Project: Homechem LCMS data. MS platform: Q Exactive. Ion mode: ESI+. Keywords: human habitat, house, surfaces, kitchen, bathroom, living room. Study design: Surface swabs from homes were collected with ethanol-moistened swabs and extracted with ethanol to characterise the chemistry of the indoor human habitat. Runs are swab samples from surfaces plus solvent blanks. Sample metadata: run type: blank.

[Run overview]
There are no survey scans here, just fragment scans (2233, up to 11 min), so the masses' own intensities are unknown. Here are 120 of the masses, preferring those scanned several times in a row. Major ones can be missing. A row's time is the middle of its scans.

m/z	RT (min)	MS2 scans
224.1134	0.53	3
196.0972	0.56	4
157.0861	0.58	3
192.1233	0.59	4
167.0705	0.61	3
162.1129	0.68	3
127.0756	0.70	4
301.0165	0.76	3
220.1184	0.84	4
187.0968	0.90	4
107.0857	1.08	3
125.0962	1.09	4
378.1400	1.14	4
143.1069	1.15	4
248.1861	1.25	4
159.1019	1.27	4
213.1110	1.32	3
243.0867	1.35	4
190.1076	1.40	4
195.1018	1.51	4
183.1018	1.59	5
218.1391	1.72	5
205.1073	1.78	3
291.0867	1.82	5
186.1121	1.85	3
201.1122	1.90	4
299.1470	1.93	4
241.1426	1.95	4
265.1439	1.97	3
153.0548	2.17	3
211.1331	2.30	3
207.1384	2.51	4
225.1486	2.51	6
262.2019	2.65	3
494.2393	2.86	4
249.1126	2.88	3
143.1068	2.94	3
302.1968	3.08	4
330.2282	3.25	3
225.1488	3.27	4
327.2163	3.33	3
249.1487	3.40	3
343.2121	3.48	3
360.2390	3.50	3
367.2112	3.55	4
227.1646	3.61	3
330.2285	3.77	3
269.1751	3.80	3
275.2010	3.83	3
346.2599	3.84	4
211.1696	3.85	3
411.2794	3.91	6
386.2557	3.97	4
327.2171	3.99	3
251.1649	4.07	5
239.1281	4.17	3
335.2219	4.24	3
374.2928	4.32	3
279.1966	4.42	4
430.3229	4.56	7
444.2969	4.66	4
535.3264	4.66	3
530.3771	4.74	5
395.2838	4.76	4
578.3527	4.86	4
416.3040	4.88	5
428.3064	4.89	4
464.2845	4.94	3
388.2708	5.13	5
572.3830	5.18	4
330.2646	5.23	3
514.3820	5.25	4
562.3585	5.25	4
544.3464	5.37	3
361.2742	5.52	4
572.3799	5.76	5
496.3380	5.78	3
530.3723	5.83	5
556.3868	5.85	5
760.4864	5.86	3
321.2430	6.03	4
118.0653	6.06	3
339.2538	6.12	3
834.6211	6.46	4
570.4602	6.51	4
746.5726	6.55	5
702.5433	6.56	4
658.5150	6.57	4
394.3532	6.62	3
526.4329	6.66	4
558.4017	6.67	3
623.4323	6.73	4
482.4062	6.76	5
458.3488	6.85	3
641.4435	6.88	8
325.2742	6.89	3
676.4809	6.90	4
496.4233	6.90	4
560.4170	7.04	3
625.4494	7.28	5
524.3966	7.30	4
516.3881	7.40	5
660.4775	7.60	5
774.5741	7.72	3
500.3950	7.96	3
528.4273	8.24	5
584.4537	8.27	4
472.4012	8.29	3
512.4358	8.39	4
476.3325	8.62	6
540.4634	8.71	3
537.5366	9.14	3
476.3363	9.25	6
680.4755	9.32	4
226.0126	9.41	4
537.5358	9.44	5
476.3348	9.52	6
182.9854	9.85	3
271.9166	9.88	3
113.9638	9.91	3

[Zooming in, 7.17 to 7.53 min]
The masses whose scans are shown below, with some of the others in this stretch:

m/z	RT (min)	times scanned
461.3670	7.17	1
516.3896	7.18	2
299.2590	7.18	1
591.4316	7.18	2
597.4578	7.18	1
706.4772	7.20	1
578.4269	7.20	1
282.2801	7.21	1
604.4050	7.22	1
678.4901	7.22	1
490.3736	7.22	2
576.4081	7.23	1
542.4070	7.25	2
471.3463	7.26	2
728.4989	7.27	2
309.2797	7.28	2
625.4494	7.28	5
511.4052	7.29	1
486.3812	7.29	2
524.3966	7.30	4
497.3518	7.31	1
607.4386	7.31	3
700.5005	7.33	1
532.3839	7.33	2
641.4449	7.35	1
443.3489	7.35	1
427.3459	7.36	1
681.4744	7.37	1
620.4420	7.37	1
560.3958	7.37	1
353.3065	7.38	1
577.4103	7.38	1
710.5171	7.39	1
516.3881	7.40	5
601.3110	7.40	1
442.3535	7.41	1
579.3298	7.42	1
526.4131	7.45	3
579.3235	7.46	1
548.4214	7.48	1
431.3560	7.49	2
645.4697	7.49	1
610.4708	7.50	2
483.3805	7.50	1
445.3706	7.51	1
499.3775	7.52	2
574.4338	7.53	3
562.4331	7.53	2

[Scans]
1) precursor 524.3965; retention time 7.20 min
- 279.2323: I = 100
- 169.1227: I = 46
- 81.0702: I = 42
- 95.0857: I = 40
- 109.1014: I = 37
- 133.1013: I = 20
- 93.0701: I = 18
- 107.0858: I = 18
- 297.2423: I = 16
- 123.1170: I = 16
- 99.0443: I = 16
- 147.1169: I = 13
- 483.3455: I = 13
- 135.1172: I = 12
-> Ion formula probably C30H54NO6+. This ion alone may not settle the call.
Annotated peaks:
297.2423: C18H33O3+
279.2323: C18H31O2+
169.1227: C10H17O2+
135.1172: C10H15+
123.1170: C9H15+
109.1014: C8H13+
107.0858: C8H11+
99.0443: C5H7O2+
95.0857: C7H11+
93.0701: C7H9+
81.0702: C6H9+

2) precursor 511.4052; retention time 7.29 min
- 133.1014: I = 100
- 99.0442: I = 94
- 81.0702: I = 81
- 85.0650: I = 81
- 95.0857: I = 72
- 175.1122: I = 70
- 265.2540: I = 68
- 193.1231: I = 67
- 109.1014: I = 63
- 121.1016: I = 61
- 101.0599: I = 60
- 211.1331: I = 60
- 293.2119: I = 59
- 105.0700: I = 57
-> Low-mass fragments fit 109.1014 C8H13+, 105.0700 C8H9+, 101.0599 C5H9O2+, 99.0442 C5H7O2+, 95.0857 C7H11+, 85.0650 C5H9O+, 81.0702 C6H9+. No confident formula. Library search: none.

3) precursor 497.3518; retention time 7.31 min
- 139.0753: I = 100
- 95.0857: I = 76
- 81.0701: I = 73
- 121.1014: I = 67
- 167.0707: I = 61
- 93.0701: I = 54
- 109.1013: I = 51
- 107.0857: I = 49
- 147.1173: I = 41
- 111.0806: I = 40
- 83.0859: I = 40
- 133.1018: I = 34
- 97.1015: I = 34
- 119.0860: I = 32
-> Low-mass fragments fit 119.0860 C9H11+, 111.0806 C7H11O+, 109.1013 C8H13+, 107.0857 C8H11+, 97.1015 C7H13+, 95.0857 C7H11+, 93.0701 C7H9+, 83.0859 C6H11+, 81.0701 C6H9+. Ranked ion formulas (unconfirmed): C25H53O7S+, score 0.10. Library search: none.

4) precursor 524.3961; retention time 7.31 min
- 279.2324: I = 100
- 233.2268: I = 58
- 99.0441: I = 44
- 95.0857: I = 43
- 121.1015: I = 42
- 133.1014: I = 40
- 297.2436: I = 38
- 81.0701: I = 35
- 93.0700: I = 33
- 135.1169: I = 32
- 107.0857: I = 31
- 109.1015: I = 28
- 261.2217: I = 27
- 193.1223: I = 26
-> Ion formula probably C30H54NO6+. A better scan would help confirm this.
Annotated peaks:
297.2436: C18H33O3+
279.2324: C18H31O2+
261.2217: C18H29O+
233.2268: C17H29+
193.1223: C12H17O2+
135.1169: C10H15+
109.1015: C8H13+
107.0857: C8H11+
99.0441: C5H7O2+
95.0857: C7H11+
93.0700: C7H9+
81.0701: C6H9+

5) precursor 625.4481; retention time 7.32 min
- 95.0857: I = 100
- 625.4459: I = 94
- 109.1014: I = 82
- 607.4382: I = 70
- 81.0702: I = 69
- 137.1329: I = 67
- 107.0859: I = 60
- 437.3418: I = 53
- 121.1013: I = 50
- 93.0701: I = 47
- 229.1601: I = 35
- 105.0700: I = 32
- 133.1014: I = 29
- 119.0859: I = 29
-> Ion formula probably C39H61O6+.
Annotated peaks:
625.4459: C39H61O6+ precursor
607.4382: C39H59O5+
437.3418: C30H45O2+
137.1329: C10H17+
119.0859: C9H11+
109.1014: C8H13+
107.0859: C8H11+
105.0700: C8H9+
95.0857: C7H11+
93.0701: C7H9+
81.0702: C6H9+

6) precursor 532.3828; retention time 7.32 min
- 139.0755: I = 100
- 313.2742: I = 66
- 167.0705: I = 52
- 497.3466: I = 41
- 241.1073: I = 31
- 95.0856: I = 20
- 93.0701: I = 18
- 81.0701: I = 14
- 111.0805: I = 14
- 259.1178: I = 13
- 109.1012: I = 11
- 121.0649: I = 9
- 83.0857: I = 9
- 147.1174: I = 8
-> Ion formula probably C28H54NO8+.
Annotated peaks:
497.3466: C28H49O7+
313.2742: C19H37O3+
259.1178: C12H19O6+
241.1073: C12H17O5+
167.0705: C9H11O3+
139.0755: C8H11O2+
121.0649: C8H9O+
111.0805: C7H11O+
109.1012: C8H13+
95.0856: C7H11+
93.0701: C7H9+
83.0857: C6H11+
81.0701: C6H9+

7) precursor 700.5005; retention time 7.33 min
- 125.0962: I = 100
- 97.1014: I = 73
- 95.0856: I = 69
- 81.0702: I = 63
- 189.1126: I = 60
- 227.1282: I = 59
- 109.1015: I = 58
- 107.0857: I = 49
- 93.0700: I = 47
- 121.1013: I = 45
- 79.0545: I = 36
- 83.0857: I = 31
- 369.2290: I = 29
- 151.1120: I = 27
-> Ion formula probably C38H70NO10+.
Annotated peaks:
369.2290: C20H33O6+
227.1282: C12H19O4+
189.1126: C9H17O4+
151.1120: C10H15O+
109.1015: C8H13+
107.0857: C8H11+
97.1014: C7H13+
95.0856: C7H11+
93.0700: C7H9+
83.0857: C6H11+
81.0702: C6H9+
79.0545: C6H7+

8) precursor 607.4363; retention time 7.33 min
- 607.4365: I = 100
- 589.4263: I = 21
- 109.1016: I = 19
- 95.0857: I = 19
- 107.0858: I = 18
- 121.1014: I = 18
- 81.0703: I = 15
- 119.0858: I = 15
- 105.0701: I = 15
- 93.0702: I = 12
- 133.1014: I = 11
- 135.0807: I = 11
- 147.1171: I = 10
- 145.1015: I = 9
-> Ion formula probably C39H59O5+.
Annotated peaks:
607.4365: C39H59O5+ precursor
589.4263: C39H57O4+
119.0858: C9H11+
109.1016: C8H13+
107.0858: C8H11+
105.0701: C8H9+
95.0857: C7H11+
93.0702: C7H9+
81.0703: C6H9+

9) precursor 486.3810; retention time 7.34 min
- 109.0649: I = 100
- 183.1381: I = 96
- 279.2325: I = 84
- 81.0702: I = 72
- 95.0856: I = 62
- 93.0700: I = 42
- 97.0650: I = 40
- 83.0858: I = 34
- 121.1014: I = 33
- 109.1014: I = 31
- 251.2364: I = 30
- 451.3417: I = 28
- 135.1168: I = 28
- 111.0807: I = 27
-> Ion C27H52NO6+; neutral C27H51NO6, RDBE 3; structure open.
Annotated peaks:
451.3417: C27H47O5+
279.2325: C18H31O2+
251.2364: C17H31O+
183.1381: C11H19O2+
135.1168: C10H15+
111.0807: C7H11O+
109.1014: C8H13+
109.0649: C7H9O+
97.0650: C6H9O+
95.0856: C7H11+
93.0700: C7H9+
83.0858: C6H11+
81.0702: C6H9+

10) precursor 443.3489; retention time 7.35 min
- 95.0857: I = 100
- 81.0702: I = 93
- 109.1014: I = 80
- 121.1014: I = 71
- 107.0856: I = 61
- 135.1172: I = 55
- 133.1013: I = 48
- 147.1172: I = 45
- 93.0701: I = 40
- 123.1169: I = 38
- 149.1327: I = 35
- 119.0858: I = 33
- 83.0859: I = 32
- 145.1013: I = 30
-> Low-mass fragments fit 149.1327 C11H17+, 135.1172 C10H15+, 123.1169 C9H15+, 119.0858 C9H11+, 109.1014 C8H13+, 107.0856 C8H11+, 95.0857 C7H11+, 93.0701 C7H9+, 83.0859 C6H11+, 81.0702 C6H9+. No confident formula. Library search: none.

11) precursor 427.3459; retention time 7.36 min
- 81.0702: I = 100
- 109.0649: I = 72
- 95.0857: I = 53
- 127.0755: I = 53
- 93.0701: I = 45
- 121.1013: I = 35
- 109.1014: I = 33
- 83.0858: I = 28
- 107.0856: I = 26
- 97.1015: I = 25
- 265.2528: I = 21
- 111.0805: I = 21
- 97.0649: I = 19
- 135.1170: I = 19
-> Low-mass fragments fit 135.1170 C10H15+, 127.0755 C7H11O2+, 111.0805 C7H11O+, 109.1014 C8H13+, 109.0649 C7H9O+, 107.0856 C8H11+, 97.1015 C7H13+, 97.0649 C6H9O+, 95.0857 C7H11+, 93.0701 C7H9+, 83.0858 C6H11+, 81.0702 C6H9+. Ranked ion formulas (unconfirmed): C24H48N2O2P+, score 0.10. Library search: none.

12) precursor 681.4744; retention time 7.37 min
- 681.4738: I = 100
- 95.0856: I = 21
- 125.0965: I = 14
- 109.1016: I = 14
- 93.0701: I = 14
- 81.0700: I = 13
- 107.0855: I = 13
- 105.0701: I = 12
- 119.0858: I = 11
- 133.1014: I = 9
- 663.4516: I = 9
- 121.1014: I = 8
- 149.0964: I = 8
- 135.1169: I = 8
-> Ranked ion formulas (unconfirmed): C42H65O7+, score 0.56. Top candidate: [M+H]+ of C42H64O7. Under C42H65O7+: peaks explained: 135.1169 C10H15+, 119.0858 C9H11+, 109.1016 C8H13+, 107.0855 C8H11+, 105.0701 C8H9+, 95.0856 C7H11+, 93.0701 C7H9+, 81.0700 C6H9+. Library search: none.

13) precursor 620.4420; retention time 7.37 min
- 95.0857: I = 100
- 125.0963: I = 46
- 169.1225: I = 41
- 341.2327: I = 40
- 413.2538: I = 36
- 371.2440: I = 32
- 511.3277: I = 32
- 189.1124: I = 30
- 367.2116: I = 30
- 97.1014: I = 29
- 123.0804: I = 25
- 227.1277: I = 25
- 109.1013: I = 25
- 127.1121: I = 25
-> Low-mass fragments fit 169.1225 C10H17O2+, 127.1121 C8H15O+, 109.1013 C8H13+, 97.1014 C7H13+, 95.0857 C7H11+. No confident formula. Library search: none.

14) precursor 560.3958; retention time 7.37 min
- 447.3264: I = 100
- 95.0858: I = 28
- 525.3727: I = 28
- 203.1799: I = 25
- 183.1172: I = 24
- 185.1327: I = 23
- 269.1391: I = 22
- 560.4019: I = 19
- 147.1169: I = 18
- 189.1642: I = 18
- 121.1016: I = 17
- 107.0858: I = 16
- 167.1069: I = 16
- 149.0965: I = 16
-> Ion formula probably C33H54NO6+.
Annotated peaks:
560.4019: C33H54NO6+ precursor
447.3264: C31H43O2+
269.1391: C14H21O5+
203.1799: C15H23+
189.1642: C14H21+
185.1327: C14H17+
183.1172: C14H15+
167.1069: C10H15O2+
107.0858: C8H11+
95.0858: C7H11+

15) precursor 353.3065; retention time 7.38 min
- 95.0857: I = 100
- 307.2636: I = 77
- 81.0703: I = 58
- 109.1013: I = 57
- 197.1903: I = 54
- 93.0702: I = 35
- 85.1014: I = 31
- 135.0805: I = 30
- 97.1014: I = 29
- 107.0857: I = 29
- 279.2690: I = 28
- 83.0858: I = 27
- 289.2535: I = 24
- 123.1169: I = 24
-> A weak lead: FA 20:2;O ethyl ester, C22H40O3, [M+H]+.
Annotated peaks:
307.2636: C20H35O2+
289.2535: C20H33O+
279.2690: C19H35O+
197.1903: C13H25O+
123.1169: C9H15+
109.1013: C8H13+
107.0857: C8H11+
97.1014: C7H13+
95.0857: C7H11+
93.0702: C7H9+
85.1014: C6H13+
83.0858: C6H11+
81.0703: C6H9+

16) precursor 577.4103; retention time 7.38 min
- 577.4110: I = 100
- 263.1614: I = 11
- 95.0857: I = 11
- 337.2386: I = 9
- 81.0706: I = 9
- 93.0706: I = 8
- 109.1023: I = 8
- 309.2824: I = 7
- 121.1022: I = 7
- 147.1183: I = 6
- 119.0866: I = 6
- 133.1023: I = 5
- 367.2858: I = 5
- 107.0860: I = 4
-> Ion formula probably C34H57O7+.
Annotated peaks:
577.4110: C34H57O7+ precursor
367.2858: C22H39O4+
337.2386: C20H33O4+
119.0866: C9H11+
109.1023: C8H13+
107.0860: C8H11+
95.0857: C7H11+
93.0706: C7H9+
81.0706: C6H9+

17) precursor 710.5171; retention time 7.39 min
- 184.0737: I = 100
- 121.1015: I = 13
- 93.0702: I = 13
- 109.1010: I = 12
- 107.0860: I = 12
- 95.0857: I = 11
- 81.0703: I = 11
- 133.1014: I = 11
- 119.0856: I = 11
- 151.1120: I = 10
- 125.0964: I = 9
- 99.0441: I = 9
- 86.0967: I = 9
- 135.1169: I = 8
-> Lipid: PC O-32:5 (C40H72NO7P, [M+H]+).
Annotated peaks:
184.0737: C5H15NO4P+
151.1120: C10H15O+
135.1169: C10H15+
119.0856: C9H11+
109.1010: C8H13+
107.0860: C8H11+
99.0441: C5H7O2+
95.0857: C7H11+
93.0702: C7H9+
86.0967: C5H12N+
81.0703: C6H9+

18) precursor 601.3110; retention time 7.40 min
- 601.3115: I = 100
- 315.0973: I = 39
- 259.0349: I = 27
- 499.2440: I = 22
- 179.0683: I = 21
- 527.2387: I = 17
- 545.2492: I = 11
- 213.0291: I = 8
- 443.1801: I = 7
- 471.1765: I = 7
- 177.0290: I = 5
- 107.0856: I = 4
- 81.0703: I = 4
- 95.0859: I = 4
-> Ion C28H51NaO10P+, likely [M+Na]+ of C28H51O10P; structure open. A better scan would help confirm this.
Annotated peaks:
601.3115: C28H51NaO10P+ precursor
545.2492: C24H43NaO10P+
527.2387: C24H41NaO9P+
499.2440: C23H41NaO8P+
471.1765: C20H33NaO9P+
443.1801: C19H33NaO8P+
315.0973: C12H21NaO6P+
259.0349: C8H13NaO6P+
213.0291: C7H11NaO4P+
179.0683: C8H12NaO3+
177.0290: C4H11NaO4P+
107.0856: C8H11+
95.0859: C7H11+
81.0703: C6H9+

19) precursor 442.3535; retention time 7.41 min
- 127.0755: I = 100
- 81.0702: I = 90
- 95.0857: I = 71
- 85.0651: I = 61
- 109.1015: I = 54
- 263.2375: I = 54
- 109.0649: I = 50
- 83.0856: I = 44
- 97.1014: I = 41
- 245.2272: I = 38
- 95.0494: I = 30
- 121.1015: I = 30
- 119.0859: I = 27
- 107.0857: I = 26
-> Ion formula probably C25H48NO5+. This spectrum alone may not be enough to confirm it.
Annotated peaks:
263.2375: C18H31O+
127.0755: C7H11O2+
119.0859: C9H11+
109.1015: C8H13+
109.0649: C7H9O+
107.0857: C8H11+
97.1014: C7H13+
95.0857: C7H11+
95.0494: C6H7O+
85.0651: C5H9O+
83.0856: C6H11+
81.0702: C6H9+

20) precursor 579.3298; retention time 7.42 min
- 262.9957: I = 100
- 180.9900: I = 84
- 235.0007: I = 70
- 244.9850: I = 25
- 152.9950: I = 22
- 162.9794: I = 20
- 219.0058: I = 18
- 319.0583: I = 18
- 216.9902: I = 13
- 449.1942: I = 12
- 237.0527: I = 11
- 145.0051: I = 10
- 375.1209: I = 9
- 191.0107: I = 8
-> Appears at about the same time as scan 18, and together they fit one molecule, C28H51O10P, as [M+Na]+ there and [M+H]+ here. The ion is then C28H52O10P+.
Structure candidates for C28H51O10P [M+H]+, most likely first:
CCCCOC(=O)CC(C(=O)OCCCC)P(=O)(OCCCC)C(CC(=O)OCCCC)C(=O)OCCCC (in silico) 18%
other 82%
Annotated peaks:
449.1942: C20H34O9P+
262.9957: C8H8O8P+
244.9850: C8H6O7P+
237.0527: C8H14O6P+
235.0007: C7H8O7P+
219.0058: C7H8O6P+
216.9902: C7H6O6P+
191.0107: C6H8O5P+
180.9900: C4H6O6P+
162.9794: C4H4O5P+
152.9950: C3H6O5P+
145.0051: C5H6O3P+

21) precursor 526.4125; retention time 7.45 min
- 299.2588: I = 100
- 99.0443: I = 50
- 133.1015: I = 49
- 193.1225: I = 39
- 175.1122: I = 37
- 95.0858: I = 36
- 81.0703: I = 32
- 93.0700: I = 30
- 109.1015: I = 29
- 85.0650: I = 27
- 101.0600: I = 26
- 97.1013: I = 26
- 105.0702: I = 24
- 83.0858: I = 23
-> Ion C30H56NO6+, likely [M+NH4]+ of C30H52O6; structure open.
Annotated peaks:
299.2588: C18H35O3+
193.1225: C12H17O2+
175.1122: C12H15O+
109.1015: C8H13+
105.0702: C8H9+
101.0600: C5H9O2+
99.0443: C5H7O2+
97.1013: C7H13+
95.0858: C7H11+
93.0700: C7H9+
85.0650: C5H9O+
83.0858: C6H11+
81.0703: C6H9+

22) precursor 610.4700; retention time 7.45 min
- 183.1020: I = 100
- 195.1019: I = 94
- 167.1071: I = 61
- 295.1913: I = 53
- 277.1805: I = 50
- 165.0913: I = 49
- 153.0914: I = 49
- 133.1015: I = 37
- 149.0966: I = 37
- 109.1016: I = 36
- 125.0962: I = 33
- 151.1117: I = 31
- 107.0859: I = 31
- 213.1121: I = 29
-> Ion formula probably C35H64NO7+.
Structure candidates for C35H60O7 [M+NH4]+, most likely first:
CCCCCCCCCCCCC(O)C1CCC(C(O)CCCCC(=O)CC2CCCC(CC3=CC(C)OC3=O)O2)O1 20%
CCCCCCCCC(O)C1CCC(C2CCC(C(O)CCCCC(=O)CCCCCCCC3=CC(C)OC3=O)O2)O1 5%
other 75%
Annotated peaks:
295.1913: C17H27O4+
277.1805: C17H25O3+
213.1121: C11H17O4+
195.1019: C11H15O3+
183.1020: C10H15O3+
167.1071: C10H15O2+
165.0913: C10H13O2+
153.0914: C9H13O2+
151.1117: C10H15O+
109.1016: C8H13+
107.0859: C8H11+

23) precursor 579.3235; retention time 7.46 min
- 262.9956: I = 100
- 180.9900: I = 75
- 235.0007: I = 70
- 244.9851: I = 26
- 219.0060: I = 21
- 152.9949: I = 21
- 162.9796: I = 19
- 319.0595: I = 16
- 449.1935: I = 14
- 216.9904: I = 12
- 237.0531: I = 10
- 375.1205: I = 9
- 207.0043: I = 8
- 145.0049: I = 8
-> No confident formula. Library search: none.

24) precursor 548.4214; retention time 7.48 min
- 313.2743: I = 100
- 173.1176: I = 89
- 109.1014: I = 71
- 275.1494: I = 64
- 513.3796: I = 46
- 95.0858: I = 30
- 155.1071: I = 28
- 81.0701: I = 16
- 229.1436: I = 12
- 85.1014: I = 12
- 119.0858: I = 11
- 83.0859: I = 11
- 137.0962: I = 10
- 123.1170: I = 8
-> Low-mass fragments fit 173.1176 C9H17O3+, 155.1071 C9H15O2+, 137.0962 C9H13O+, 123.1170 C9H15+, 119.0858 C9H11+, 109.1014 C8H13+, 95.0858 C7H11+, 85.1014 C6H13+, 83.0859 C6H11+, 81.0701 C6H9+. No confident formula. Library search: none.

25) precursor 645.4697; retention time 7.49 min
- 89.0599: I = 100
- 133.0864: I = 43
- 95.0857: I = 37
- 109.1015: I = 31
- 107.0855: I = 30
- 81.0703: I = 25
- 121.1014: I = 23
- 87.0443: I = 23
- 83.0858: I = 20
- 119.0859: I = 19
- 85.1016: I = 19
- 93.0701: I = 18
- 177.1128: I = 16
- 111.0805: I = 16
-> Low-mass fragments fit 119.0859 C9H11+, 111.0805 C7H11O+, 109.1015 C8H13+, 107.0855 C8H11+, 95.0857 C7H11+, 93.0701 C7H9+, 89.0599 C4H9O2+, 87.0443 C4H7O2+, 85.1016 C6H13+, 83.0858 C6H11+, 81.0703 C6H9+. Ranked ion formulas (unconfirmed): C34H65N2O9+, score 0.21. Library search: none.

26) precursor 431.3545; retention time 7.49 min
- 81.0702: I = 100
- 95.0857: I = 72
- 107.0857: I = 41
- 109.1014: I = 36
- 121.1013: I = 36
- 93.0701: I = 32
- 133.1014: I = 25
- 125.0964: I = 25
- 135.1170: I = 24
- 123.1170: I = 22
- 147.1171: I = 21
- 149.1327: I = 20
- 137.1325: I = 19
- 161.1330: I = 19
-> Composition C28H47O3+; not identified further.
Annotated peaks:
161.1330: C12H17+
149.1327: C11H17+
137.1325: C10H17+
135.1170: C10H15+
123.1170: C9H15+
109.1014: C8H13+
107.0857: C8H11+
95.0857: C7H11+
93.0701: C7H9+
81.0702: C6H9+

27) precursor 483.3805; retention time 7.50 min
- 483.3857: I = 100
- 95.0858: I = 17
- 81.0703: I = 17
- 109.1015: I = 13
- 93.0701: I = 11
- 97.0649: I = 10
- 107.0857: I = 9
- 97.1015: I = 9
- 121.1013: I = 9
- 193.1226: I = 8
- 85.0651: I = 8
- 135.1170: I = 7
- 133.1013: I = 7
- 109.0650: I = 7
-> Low-mass fragments fit 135.1170 C10H15+, 109.1015 C8H13+, 109.0650 C7H9O+, 107.0857 C8H11+, 97.1015 C7H13+, 97.0649 C6H9O+, 95.0858 C7H11+, 93.0701 C7H9+, 85.0651 C5H9O+, 81.0703 C6H9+. No confident formula. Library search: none.

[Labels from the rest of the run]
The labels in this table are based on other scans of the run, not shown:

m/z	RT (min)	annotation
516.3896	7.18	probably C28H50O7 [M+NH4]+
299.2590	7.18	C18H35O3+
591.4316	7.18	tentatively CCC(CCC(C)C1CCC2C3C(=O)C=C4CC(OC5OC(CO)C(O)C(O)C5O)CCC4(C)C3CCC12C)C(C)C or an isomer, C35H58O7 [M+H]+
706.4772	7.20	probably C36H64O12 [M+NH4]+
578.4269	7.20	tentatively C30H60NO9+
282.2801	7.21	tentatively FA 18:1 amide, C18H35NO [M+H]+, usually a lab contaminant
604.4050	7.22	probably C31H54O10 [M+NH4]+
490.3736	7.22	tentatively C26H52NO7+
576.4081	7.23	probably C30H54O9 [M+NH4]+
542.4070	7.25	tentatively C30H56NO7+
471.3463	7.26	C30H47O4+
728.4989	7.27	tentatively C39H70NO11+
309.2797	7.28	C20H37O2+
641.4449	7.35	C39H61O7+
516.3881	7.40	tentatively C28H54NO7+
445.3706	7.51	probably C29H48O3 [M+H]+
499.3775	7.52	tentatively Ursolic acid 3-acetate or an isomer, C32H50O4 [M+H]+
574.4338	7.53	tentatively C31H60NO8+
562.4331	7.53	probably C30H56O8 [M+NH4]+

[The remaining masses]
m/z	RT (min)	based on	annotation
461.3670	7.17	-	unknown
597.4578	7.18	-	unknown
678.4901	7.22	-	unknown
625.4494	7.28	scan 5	tentatively C39H61O6+
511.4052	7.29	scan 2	unknown
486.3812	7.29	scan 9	C27H52NO6+
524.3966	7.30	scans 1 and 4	tentatively C30H54NO6+
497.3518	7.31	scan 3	unknown
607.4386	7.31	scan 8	tentatively C39H59O5+
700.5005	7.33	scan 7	tentatively C38H70NO10+
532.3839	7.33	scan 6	tentatively C28H54NO8+
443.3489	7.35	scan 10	unknown
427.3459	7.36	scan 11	unknown
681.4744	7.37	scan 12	unknown
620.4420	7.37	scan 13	unknown
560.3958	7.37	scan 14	tentatively C33H54NO6+
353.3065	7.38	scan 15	tentatively FA 20:2;O ethyl ester, C22H40O3 [M+H]+
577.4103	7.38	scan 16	tentatively C34H57O7+
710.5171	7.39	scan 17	PC O-32:5, C40H72NO7P [M+H]+
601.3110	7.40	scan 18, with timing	probably [M+Na]+ of the molecule that gives 579.3298 (C28H51O10P)
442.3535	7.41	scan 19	tentatively C25H48NO5+
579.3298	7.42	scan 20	probably C28H51O10P [M+H]+
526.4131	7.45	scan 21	probably C30H52O6 [M+NH4]+
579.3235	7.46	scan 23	unknown
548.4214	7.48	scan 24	unknown
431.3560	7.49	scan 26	C28H47O3+
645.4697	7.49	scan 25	unknown
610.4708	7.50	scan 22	tentatively C35H64NO7+
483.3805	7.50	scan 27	unknown

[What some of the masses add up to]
- At 7.42 min, 2 masses probably come from one molecule, C28H51O10P: 579.3298 [M+H]+ and 601.3110 [M+Na]+.